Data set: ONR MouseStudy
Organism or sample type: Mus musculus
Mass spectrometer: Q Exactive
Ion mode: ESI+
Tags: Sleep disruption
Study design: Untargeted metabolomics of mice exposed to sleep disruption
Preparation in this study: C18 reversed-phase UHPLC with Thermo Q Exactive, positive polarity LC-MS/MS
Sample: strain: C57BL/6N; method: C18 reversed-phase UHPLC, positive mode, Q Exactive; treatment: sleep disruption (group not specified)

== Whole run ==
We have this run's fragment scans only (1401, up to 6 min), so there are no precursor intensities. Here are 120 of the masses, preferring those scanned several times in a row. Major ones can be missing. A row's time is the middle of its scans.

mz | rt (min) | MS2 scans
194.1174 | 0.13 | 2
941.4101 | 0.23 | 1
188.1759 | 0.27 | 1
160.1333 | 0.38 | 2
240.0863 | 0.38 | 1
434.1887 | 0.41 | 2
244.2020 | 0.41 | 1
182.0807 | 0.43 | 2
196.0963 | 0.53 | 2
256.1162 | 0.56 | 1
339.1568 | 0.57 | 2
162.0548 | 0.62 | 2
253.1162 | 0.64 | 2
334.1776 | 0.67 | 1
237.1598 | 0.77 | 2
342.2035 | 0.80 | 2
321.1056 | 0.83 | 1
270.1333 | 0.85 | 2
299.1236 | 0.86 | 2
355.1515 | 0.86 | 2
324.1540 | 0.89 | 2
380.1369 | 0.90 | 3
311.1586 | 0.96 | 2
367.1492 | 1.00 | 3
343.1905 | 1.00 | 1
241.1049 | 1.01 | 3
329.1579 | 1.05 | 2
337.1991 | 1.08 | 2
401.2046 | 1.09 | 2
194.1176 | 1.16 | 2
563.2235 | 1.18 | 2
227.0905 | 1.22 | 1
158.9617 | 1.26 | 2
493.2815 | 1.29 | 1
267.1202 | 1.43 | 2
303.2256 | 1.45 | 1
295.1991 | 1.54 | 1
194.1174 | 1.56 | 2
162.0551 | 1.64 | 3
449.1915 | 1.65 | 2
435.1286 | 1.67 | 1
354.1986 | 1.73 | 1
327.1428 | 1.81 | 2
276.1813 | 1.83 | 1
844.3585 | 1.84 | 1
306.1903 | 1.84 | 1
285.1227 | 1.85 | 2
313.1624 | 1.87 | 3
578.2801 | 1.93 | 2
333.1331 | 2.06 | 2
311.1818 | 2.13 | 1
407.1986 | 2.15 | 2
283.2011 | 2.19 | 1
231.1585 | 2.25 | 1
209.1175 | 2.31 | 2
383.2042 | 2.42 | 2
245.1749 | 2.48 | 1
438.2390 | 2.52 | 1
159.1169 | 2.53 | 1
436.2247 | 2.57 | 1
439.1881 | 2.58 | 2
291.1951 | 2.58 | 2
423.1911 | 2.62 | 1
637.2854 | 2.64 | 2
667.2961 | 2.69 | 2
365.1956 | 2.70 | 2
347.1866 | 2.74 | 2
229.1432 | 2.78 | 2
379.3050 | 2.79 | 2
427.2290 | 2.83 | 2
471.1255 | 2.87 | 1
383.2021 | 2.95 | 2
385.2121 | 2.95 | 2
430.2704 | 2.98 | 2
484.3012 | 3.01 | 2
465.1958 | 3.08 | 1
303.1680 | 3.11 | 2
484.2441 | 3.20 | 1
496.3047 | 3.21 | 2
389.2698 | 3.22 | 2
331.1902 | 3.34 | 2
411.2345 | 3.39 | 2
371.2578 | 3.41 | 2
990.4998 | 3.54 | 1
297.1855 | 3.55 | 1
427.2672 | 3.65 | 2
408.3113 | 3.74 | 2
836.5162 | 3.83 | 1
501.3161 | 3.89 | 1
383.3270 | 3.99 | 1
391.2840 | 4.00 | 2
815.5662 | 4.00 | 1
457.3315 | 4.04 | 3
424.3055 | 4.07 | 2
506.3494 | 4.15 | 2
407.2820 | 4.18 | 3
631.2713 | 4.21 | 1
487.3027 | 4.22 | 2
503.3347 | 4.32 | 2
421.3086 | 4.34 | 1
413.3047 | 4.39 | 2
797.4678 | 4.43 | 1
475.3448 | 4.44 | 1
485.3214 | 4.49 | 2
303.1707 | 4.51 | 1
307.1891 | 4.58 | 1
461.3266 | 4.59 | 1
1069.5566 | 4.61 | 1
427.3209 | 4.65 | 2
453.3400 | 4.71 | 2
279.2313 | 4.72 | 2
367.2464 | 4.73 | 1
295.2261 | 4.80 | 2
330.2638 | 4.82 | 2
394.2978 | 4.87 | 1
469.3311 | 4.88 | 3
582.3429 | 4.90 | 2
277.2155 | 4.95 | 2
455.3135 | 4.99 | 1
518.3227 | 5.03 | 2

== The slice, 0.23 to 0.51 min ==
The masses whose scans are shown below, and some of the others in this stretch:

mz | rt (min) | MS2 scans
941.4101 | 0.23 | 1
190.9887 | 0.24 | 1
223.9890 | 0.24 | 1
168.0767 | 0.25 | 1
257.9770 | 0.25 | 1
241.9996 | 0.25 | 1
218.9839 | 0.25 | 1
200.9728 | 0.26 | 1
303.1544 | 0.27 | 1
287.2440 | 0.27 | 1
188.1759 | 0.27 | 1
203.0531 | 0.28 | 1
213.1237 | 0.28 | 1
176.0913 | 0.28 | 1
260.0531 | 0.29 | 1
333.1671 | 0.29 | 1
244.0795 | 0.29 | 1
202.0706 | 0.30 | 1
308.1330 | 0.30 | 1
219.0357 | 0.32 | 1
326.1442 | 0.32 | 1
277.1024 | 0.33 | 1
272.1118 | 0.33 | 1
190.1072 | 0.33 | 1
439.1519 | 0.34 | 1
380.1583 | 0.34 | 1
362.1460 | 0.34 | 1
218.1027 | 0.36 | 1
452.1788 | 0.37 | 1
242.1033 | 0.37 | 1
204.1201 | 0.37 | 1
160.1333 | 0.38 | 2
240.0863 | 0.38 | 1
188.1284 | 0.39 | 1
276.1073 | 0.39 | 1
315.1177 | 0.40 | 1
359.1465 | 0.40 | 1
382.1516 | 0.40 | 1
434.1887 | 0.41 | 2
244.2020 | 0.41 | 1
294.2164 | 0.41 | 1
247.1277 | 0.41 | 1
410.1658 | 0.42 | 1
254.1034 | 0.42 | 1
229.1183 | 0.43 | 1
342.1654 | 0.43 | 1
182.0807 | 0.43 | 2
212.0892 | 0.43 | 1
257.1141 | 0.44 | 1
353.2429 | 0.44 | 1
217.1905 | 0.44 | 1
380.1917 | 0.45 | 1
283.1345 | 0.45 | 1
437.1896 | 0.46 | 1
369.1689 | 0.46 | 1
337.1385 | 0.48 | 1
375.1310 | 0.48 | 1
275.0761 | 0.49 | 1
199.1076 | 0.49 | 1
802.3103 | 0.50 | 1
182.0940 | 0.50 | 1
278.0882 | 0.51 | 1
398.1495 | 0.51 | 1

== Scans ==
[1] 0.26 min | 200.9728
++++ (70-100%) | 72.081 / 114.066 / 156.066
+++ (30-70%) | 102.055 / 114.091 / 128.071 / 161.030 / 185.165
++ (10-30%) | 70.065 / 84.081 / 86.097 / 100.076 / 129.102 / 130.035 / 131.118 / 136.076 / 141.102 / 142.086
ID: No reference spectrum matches. Formula: undetermined.

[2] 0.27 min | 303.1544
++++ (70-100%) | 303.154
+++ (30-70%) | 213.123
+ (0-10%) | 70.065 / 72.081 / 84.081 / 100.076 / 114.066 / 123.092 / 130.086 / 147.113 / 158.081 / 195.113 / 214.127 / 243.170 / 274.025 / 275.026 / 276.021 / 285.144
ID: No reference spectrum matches. Formula candidates: C13H23N2O6+ 0.89. The first would be C13H22N2O6 as [M+H]+. If C13H23N2O6+: fragment formulas: 285.144 C13H21N2O5+, 213.123 C10H17N2O3+, 147.113 C6H15N2O2+, 130.086 C6H12NO2+, 123.092 C7H11N2+, 84.081 C5H10N+, 72.081 C4H10N+, 70.065 C4H8N+. Mass differences fit C6H12O6 to 123.092.

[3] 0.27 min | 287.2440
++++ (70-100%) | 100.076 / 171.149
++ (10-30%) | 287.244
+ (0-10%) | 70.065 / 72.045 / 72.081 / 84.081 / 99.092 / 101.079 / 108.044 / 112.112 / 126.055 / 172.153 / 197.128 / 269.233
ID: [M+H]+ of C14H30N4O2, probably N1,N12-Diacetylspermine, CC(=O)NCCCNCCCCNCCCNC(C)=O. Likely class: Carboximidic acids and derivatives.
Structure candidates for C14H30N4O2 [M+H]+, most likely first:
N1,N12-Diacetylspermine, CC(=O)NCCCNCCCCNCCCNC(C)=O, p=0.73
other, p=0.27
Annotated peaks:
100.076: C5H10NO+ from *CCCNC(C)=O
171.149: C9H19N2O+ from *CCCCNCCCNC(C)=O
269.233: C14H29N4O+
287.244: precursor

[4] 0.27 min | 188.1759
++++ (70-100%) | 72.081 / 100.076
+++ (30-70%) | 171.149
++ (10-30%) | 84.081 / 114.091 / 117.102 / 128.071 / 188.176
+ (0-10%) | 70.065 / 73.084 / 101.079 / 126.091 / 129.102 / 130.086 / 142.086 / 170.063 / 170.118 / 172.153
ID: Neutral formula C9H21N3O ([M+H]+); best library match N1-Acetylspermidine, SMILES CC(=O)NCCCNCCCCN. Compound class: Organic acids and derivatives / Carboximidic acids and derivatives.
Annotated peaks:
70.065: C4H8N+
72.081: C4H10N+ from *CCCCN
84.081: C5H10N+
100.076: C5H10NO+ from *CCCNC(C)=O
114.091: C6H12NO+
117.102: C5H13N2O+ from *NCCCNC(C)=O
129.102: C6H13N2O+ from *CNCCCNC(C)=O
171.149: C9H19N2O+
188.176: precursor

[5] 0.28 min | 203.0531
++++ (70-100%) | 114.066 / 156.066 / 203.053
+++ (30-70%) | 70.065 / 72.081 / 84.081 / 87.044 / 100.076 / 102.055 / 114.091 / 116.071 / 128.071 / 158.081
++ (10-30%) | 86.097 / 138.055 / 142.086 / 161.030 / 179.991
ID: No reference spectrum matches. Formula: undetermined. By mass alone: 138.055 C7H8NO2+, 87.044 C4H7O2+.

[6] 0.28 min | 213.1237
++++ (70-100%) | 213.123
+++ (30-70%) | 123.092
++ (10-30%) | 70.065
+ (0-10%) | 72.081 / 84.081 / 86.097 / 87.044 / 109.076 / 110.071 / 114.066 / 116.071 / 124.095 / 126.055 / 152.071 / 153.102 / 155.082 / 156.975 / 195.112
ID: Ion formula C10H17N2O3+; adduct and structure open.
Annotated peaks:
70.065: C4H8N+
72.081: C4H10N+
84.081: C5H10N+
86.097: C5H12N+
87.044: C4H7O2+
109.076: C6H9N2+
116.071: C5H10NO2+
123.092: C7H11N2+
126.055: C6H8NO2+
152.071: C8H10NO2+
153.102: C8H13N2O+
155.082: C7H11N2O2+
195.112: C10H15N2O2+
213.123: precursor

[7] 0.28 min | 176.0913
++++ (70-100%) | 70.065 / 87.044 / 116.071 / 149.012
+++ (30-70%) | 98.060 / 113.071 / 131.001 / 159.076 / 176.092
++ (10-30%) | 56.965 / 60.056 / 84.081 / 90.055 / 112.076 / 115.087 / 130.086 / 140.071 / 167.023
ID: Likely formula C7H13NO4 ([M+H]+, ion C7H14NO4+). Likely class: Carboxylic acids and derivatives.
Structure candidates for C7H13NO4 [M+H]+, most likely first:
Spermidic acid, O=C(O)CCCNCCC(=O)O, p=0.15
CC(CC(=O)O)NC(C)C(=O)O, p=0.05
other, p=0.80
Annotated peaks:
70.065: C4H8N+
84.081: C5H10N+
87.044: C4H7O2+
90.055: C3H8NO2+
98.060: C5H8NO+
112.076: C6H10NO+
116.071: C5H10NO2+
130.086: C6H12NO2+
140.071: C7H10NO2+
176.092: precursor

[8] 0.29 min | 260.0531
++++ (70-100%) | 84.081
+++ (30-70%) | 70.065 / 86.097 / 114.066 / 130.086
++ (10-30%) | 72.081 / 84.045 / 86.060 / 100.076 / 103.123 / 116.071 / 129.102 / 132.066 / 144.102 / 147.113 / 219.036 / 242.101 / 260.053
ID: Ion formula probably C6H15NO8P+. This spectrum alone may not be enough to confirm it.
Structure candidates for C6H14NO8P [M+H]+, most likely first:
glycero-3-phosphoserine, NC(COP(=O)(O)OCC(O)CO)C(=O)O, p=0.46
other, p=0.54
Annotated peaks:
70.065: C4H8N+
72.081: C4H10N+
84.045: C4H6NO+
84.081: C5H10N+
86.060: C4H8NO+
86.097: C5H12N+
100.076: C5H10NO+
130.086: C6H12NO2+
132.066: C5H10NO3+
260.053: precursor

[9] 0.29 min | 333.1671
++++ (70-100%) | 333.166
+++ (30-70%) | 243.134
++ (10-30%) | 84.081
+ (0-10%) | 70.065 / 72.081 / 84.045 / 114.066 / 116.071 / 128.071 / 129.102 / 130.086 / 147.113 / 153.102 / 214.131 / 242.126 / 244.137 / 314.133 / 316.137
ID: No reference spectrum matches. Formula candidates: C14H25N2O7+ 0.40; C15H21N6O3+ 0.27. By mass alone: 153.102 C8H13N2O+, 147.113 C6H15N2O2+, 130.086 C6H12NO2+, 116.071 C5H10NO2+, 114.066 C4H8N3O+, 84.081 C5H10N+, 84.045 C4H6NO+, 72.081 C4H10N+, 70.065 C4H8N+. Often a marker: 84.081 (lysine or pipecolate immonium), 70.065 (proline immonium); isomers are possible.

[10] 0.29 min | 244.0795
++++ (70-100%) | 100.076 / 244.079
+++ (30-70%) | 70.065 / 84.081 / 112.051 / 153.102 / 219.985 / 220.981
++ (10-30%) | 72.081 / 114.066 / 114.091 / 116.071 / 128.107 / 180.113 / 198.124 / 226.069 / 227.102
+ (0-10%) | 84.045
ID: Ion formula probably C8H15NNaO6+.
Annotated peaks:
70.065: C4H8N+
72.081: C4H10N+
84.045: C4H6NO+
84.081: C5H10N+
100.076: C5H10NO+
114.091: C6H12NO+
116.071: C5H10NO2+
226.069: C8H13NNaO5+
244.079: precursor

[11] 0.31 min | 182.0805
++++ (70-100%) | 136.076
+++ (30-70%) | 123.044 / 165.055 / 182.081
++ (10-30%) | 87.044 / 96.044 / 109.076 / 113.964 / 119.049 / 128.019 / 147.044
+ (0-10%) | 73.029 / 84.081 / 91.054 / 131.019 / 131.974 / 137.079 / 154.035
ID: Formula C9H11NO3, ion [M+H]+. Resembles Tyrosine (NC(Cc1ccc(O)cc1)C(=O)O) but not peak for peak; possibly an isomer. Compound class: Organic acids and derivatives / Carboxylic acids and derivatives.
Annotated peaks:
91.054: C7H7+
119.049: C8H7O+
123.044: C7H7O2+
136.076: C8H10NO+
147.044: C9H7O2+
165.055: C9H9O3+
182.081: precursor

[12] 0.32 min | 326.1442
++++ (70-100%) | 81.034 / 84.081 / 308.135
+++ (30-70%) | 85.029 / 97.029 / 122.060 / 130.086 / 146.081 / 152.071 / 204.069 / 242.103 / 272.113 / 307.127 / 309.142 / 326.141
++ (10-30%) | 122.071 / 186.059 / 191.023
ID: Likely formula C12H23NO9 ([M+H]+, ion C12H24NO9+).
Annotated peaks:
81.034: C5H5O+
84.081: C5H10N+
85.029: C4H5O2+
97.029: C5H5O2+
122.060: C7H8NO+
130.086: C6H12NO2+
146.081: C6H12NO3+
152.071: C8H10NO2+
242.103: C11H16NO5+
272.113: C12H18NO6+
308.135: C12H22NO8+
326.141: precursor

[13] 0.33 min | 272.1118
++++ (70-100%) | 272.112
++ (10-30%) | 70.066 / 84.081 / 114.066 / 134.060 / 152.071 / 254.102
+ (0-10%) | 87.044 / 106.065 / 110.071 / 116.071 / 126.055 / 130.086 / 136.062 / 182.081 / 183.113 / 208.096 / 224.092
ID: Level 4: C12H18NO6+.
Annotated peaks:
70.066: C4H8N+
84.081: C5H10N+
87.044: C4H7O2+
106.065: C7H8N+
116.071: C5H10NO2+
126.055: C6H8NO2+
130.086: C6H12NO2+
134.060: C8H8NO+
152.071: C8H10NO2+
182.081: C9H12NO3+
208.096: C11H14NO3+
224.092: C11H14NO4+
254.102: C12H16NO5+
272.112: precursor

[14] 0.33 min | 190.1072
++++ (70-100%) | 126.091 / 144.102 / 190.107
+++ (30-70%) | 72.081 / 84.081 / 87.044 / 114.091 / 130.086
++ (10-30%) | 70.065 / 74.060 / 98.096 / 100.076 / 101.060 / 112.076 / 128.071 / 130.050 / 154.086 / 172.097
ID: Ion formula C8H16NO4+; adduct and structure open. Likely class: Carboxylic acids and derivatives.
Annotated peaks:
70.065: C4H8N+
72.081: C4H10N+
74.060: C3H8NO+
84.081: C5H10N+
87.044: C4H7O2+
98.096: C6H12N+
100.076: C5H10NO+
101.060: C5H9O2+
112.076: C6H10NO+
114.091: C6H12NO+
126.091: C7H12NO+
128.071: C6H10NO2+
130.050: C5H8NO3+
130.086: C6H12NO2+
144.102: C7H14NO2+
154.086: C8H12NO2+
172.097: C8H14NO3+
190.107: precursor

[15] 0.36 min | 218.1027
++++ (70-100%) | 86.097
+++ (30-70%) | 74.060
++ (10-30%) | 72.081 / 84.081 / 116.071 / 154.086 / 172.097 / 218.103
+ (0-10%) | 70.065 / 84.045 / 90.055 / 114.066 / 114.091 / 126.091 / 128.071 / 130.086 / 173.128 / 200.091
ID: Ion formula C9H16NO5+; adduct and structure open. Likely class: Carboxylic acids and derivatives.
Annotated peaks:
70.065: C4H8N+
72.081: C4H10N+
74.060: C3H8NO+
84.045: C4H6NO+
84.081: C5H10N+
86.097: C5H12N+
90.055: C3H8NO2+
114.091: C6H12NO+
116.071: C5H10NO2+
126.091: C7H12NO+
128.071: C6H10NO2+
130.086: C6H12NO2+
154.086: C8H12NO2+
172.097: C8H14NO3+
200.091: C9H14NO4+
218.103: precursor

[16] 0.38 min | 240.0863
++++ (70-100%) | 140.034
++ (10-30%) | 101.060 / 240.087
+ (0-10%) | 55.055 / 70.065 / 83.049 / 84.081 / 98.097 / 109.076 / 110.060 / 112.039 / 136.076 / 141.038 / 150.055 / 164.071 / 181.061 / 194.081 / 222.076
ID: Ion formula C11H14NO5+; adduct and structure open. Likely class: Pyridines and derivatives.
Annotated peaks:
55.055: C4H7+
83.049: C5H7O+
84.081: C5H10N+
101.060: C5H9O2+
112.039: C5H6NO2+
140.034: C6H6NO3+
194.081: C10H12NO3+
240.087: precursor

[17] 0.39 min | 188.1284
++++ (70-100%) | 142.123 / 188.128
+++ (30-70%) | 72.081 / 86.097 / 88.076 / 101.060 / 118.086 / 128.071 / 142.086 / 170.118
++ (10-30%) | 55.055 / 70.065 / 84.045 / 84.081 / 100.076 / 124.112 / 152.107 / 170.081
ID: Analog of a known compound (CCC=CC(=O)NC(C(=O)O)C(C)C); mass difference -12.0000, -C. That gives C9H17NO3 ([M+H]+). The link is tentative.
Annotated peaks:
55.055: C4H7+
70.065: C4H8N+
72.081: C4H10N+
84.045: C4H6NO+
84.081: C5H10N+
86.097: C5H12N+
88.076: C4H10NO+
100.076: C5H10NO+
101.060: C5H9O2+
118.086: C5H12NO2+
128.071: C6H10NO2+
142.086: C7H12NO2+
142.123: C8H16NO+
170.118: C9H16NO2+
188.128: precursor

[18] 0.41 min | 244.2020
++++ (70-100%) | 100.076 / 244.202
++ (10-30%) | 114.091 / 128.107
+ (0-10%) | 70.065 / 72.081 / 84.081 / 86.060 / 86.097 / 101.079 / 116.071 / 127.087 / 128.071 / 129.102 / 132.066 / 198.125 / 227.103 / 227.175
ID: Likely formula C12H25N3O2 ([M+H]+, ion C12H26N3O2+).
Structure candidates for C12H25N3O2 [M+H]+, most likely first:
CCC(=O)NCCCCNCCCNC(C)=O (in silico), p=0.06
CC(=O)NCCCCCNCCCNC(C)=O (in silico), p=0.06
other, p=0.88
Annotated peaks:
70.065: C4H8N+
84.081: C5H10N+
86.097: C5H12N+
100.076: C5H10NO+
114.091: C6H12NO+
116.071: C5H10NO2+
128.107: C7H14NO+
227.175: C12H23N2O2+
244.202: precursor

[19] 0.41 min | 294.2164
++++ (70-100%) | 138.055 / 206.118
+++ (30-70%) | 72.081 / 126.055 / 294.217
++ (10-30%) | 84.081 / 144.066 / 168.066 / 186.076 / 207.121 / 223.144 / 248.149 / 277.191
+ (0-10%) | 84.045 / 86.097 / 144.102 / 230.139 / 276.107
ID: Likely formula C16H27N3O2 ([M+H]+, ion C16H28N3O2+).
Structure candidates for C16H27N3O2 [M+H]+, most likely first:
NCCCCNCCCNC(=O)CCc1ccc(O)cc1 (in silico), p=0.17
NCCCNCCCCNC(=O)CCc1ccc(O)cc1 (in silico), p=0.05
other, p=0.78
Annotated peaks:
72.081: C4H10N+
84.045: C4H6NO+
84.081: C5H10N+
86.097: C5H12N+
126.055: C6H8NO2+
138.055: C7H8NO2+
144.102: C7H14NO2+
206.118: C12H16NO2+
223.144: C12H19N2O2+
277.191: C16H25N2O2+
294.217: precursor

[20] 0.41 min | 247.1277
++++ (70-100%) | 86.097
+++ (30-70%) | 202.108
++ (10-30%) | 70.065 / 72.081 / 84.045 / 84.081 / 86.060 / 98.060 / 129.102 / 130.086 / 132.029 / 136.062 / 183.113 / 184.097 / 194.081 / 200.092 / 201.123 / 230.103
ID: Likely formula C10H18N2O5 ([M+H]+, ion C10H19N2O5+). Likely class: Carboxylic acids and derivatives.
Annotated peaks:
70.065: C4H8N+
72.081: C4H10N+
84.045: C4H6NO+
84.081: C5H10N+
86.060: C4H8NO+
86.097: C5H12N+
98.060: C5H8NO+
129.102: C6H13N2O+
130.086: C6H12NO2+
132.029: C4H6NO4+
136.062: C7H8N2O+•
183.113: C9H15N2O2+
184.097: C9H14NO3+
194.081: C10H12NO3+
200.092: C9H14NO4+
201.123: C9H17N2O3+
202.108: C9H16NO4+
230.103: C10H16NO5+

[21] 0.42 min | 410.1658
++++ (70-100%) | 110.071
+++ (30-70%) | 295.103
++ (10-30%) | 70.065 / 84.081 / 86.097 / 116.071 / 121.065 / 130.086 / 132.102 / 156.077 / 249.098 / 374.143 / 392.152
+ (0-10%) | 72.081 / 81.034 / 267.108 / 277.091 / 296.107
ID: Likely formula C17H23N5O7 ([M+H]+, ion C17H24N5O7+). Likely class: Polypeptides.
Structure candidates for C17H23N5O7 [M+H]+, most likely first:
CC(=O)NC(CC(=O)O)C(=O)NC(Cc1cnc[nH]1)C(=O)N1CCCC1C(=O)O (in silico), p=0.20
other, p=0.80
Annotated peaks:
70.065: C4H8N+
72.081: C4H10N+
81.034: C5H5O+
84.081: C5H10N+
86.097: C5H12N+
110.071: C5H8N3+
116.071: C5H10NO2+
121.065: C8H9O+
130.086: C6H12NO2+
132.102: C6H14NO2+
156.077: C6H10N3O2+
267.108: C11H15N4O4+
295.103: C12H15N4O5+

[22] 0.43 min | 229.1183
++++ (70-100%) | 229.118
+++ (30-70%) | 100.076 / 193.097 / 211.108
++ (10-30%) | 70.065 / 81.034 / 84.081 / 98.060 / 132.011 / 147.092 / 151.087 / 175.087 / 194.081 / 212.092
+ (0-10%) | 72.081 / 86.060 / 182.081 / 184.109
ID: Ion formula C10H17N2O4+; adduct and structure open.
Annotated peaks:
70.065: C4H8N+
72.081: C4H10N+
81.034: C5H5O+
84.081: C5H10N+
86.060: C4H8NO+
98.060: C5H8NO+
100.076: C5H10NO+
147.092: C9H11N2+
151.087: C8H11N2O+
175.087: C10H11N2O+
182.081: C9H12NO3+
193.097: C10H13N2O2+
194.081: C10H12NO3+
211.108: C10H15N2O3+
212.092: C10H14NO4+
229.118: precursor

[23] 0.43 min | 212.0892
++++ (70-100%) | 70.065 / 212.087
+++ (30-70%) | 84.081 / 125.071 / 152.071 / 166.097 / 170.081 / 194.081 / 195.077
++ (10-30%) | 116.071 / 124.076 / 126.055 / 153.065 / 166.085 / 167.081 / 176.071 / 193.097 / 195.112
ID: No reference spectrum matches. Formula: undetermined. Mass differences fit CH2O2 to 166.085. By mass alone: 166.097 C8H12N3O+, 116.071 C5H10NO2+, 84.081 C5H10N+, 70.065 C4H8N+. Often a marker: 84.081 (lysine or pipecolate immonium), 70.065 (proline immonium); isomers are possible.

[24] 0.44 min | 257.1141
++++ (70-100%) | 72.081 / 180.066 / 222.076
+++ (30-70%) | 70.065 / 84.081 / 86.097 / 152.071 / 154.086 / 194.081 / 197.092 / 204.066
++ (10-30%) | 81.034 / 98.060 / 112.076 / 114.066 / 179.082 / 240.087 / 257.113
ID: Ion formula probably C11H17N2O5+.
Structure candidates for C11H16N2O5 [M+H]+, most likely first:
NC(=O)CCC(NCc1ccc(CO)o1)C(=O)O, p=0.10
other, p=0.90
Annotated peaks:
70.065: C4H8N+
72.081: C4H10N+
81.034: C5H5O+
84.081: C5H10N+
86.097: C5H12N+
98.060: C5H8NO+
112.076: C6H10NO+
152.071: C8H10NO2+
154.086: C8H12NO2+
179.082: C9H11N2O2+
180.066: C9H10NO3+
194.081: C10H12NO3+
197.092: C9H13N2O3+
204.066: C11H10NO3+
222.076: C11H12NO4+
240.087: C11H14NO5+
257.113: precursor

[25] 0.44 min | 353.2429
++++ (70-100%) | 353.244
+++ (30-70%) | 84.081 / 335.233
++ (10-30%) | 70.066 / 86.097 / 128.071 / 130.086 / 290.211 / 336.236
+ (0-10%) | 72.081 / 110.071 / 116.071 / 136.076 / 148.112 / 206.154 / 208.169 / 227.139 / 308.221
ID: Likely formula C19H32N2O4 ([M+H]+, ion C19H33N2O4+).
Annotated peaks:
70.066: C4H8N+
72.081: C4H10N+
84.081: C5H10N+
86.097: C5H12N+
116.071: C5H10NO2+
128.071: C6H10NO2+
130.086: C6H12NO2+
136.076: C8H10NO+
148.112: C10H14N+
206.154: C13H20NO+
208.169: C13H22NO+
227.139: C11H19N2O3+
290.211: C18H28NO2+
308.221: C18H30NO3+
335.233: C19H31N2O3+
353.244: precursor

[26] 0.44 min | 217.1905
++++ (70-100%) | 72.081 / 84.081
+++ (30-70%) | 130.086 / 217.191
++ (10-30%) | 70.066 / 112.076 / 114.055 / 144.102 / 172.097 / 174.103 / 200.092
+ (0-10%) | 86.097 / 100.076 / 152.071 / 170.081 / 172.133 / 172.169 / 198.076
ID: Tentatively CCCC(C)NC(CCCCN)C(=O)O (C11H24N2O2, [M+H]+). Likely class: Carboxylic acids and derivatives.
Structure candidates for C11H24N2O2 [M+H]+, most likely first:
CCCC(C)NC(CCCCN)C(=O)O, p=0.53
2-amino-6-(pentan-2-ylamino)hexanoic acid, CCCC(C)NCCCCC(N)C(=O)O, p=0.05
other, p=0.42
Annotated peaks:
70.066: C4H8N+
72.081: C4H10N+
84.081: C5H10N+
86.097: C5H12N+
100.076: C5H10NO+
112.076: C6H10NO+
114.055: C5H8NO2+
130.086: C6H12NO2+
144.102: C7H14NO2+
172.133: C9H18NO2+
172.169: C10H22NO+
217.191: precursor

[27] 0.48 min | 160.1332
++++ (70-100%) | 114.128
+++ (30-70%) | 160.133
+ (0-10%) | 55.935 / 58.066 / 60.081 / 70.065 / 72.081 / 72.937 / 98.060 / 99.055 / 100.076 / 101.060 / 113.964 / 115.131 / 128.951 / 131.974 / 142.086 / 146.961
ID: Ion formula C8H18NO2+; adduct and structure open. Likely class: Carboxylic acids and derivatives.
Annotated peaks:
60.081: C3H10N+
100.076: C5H10NO+
101.060: C5H9O2+
114.128: C7H16N+
160.133: precursor

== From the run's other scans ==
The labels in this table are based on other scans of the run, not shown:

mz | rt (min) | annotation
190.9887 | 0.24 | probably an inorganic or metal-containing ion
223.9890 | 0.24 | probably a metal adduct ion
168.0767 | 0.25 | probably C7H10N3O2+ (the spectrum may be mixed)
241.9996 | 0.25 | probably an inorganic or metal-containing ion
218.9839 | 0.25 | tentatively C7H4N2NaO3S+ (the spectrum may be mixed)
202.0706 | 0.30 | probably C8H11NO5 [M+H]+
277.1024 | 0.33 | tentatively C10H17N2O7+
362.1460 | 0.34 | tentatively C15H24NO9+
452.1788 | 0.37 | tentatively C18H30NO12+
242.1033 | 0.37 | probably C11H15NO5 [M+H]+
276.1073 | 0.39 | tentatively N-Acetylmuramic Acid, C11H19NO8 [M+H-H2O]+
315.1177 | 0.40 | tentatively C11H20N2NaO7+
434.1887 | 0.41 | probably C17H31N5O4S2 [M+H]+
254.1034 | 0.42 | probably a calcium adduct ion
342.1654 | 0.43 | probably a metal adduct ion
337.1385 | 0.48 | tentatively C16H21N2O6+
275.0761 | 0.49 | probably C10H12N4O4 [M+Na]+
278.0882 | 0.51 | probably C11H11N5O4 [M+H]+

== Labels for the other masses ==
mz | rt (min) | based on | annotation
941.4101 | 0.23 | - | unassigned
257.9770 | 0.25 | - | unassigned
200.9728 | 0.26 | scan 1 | unassigned
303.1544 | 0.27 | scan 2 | unassigned
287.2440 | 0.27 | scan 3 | likely N1,N12-Diacetylspermine, C14H30N4O2 [M+H]+
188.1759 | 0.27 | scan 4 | putatively N1-Acetylspermidine, C9H21N3O [M+H]+
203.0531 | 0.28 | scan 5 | unassigned
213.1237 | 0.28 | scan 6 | C10H17N2O3+
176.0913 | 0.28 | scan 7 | probably C7H13NO4 [M+H]+
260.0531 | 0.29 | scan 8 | tentatively C6H15NO8P+
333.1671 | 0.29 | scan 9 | unassigned
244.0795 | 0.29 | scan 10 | tentatively C8H15NNaO6+
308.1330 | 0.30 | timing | probably [M+H-H2O]+ of the molecule that gives 326.1442 (C12H23NO9)
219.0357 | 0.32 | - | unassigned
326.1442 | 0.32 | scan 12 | probably C12H23NO9 [M+H]+
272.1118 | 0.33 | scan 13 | C12H18NO6+
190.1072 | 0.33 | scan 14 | C8H16NO4+
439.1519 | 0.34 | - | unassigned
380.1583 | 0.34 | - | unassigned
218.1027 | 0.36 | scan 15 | C9H16NO5+
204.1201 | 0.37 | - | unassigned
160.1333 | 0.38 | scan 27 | C8H18NO2+
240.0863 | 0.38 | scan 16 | C11H14NO5+
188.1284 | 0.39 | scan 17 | probably C9H17NO3 [M+H]+
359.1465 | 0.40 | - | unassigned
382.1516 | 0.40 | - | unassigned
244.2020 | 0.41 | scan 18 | probably C12H25N3O2 [M+H]+
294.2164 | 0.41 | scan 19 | probably C16H27N3O2 [M+H]+
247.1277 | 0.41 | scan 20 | probably C10H18N2O5 [M+H]+
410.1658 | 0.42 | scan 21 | probably C17H23N5O7 [M+H]+
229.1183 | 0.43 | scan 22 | C10H17N2O4+
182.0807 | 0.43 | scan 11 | tentatively Tyrosine or an isomer, C9H11NO3 [M+H]+
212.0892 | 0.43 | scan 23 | unassigned
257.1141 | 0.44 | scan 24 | tentatively C11H17N2O5+
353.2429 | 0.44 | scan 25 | probably C19H32N2O4 [M+H]+
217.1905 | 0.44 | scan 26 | tentatively CCCC(C)NC(CCCCN)C(=O)O, C11H24N2O2 [M+H]+
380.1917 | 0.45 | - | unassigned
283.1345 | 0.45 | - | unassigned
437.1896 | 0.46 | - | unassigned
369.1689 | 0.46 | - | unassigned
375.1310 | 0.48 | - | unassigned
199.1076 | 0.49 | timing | probably [M+NH4]+ of the molecule that gives 182.0807 (tentatively Tyrosine or an isomer)
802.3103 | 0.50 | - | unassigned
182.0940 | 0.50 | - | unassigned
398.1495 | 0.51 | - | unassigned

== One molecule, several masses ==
- At 0.32 min, 2 masses probably come from one molecule, C12H23NO9: 326.1442 [M+H]+ and 308.1330 [M+H-H2O]+.
- At 0.43 min, 2 masses probably come from one molecule, tentatively Tyrosine or an isomer (C9H11NO3): 182.0807 [M+H]+ and 199.1076 [M+NH4]+.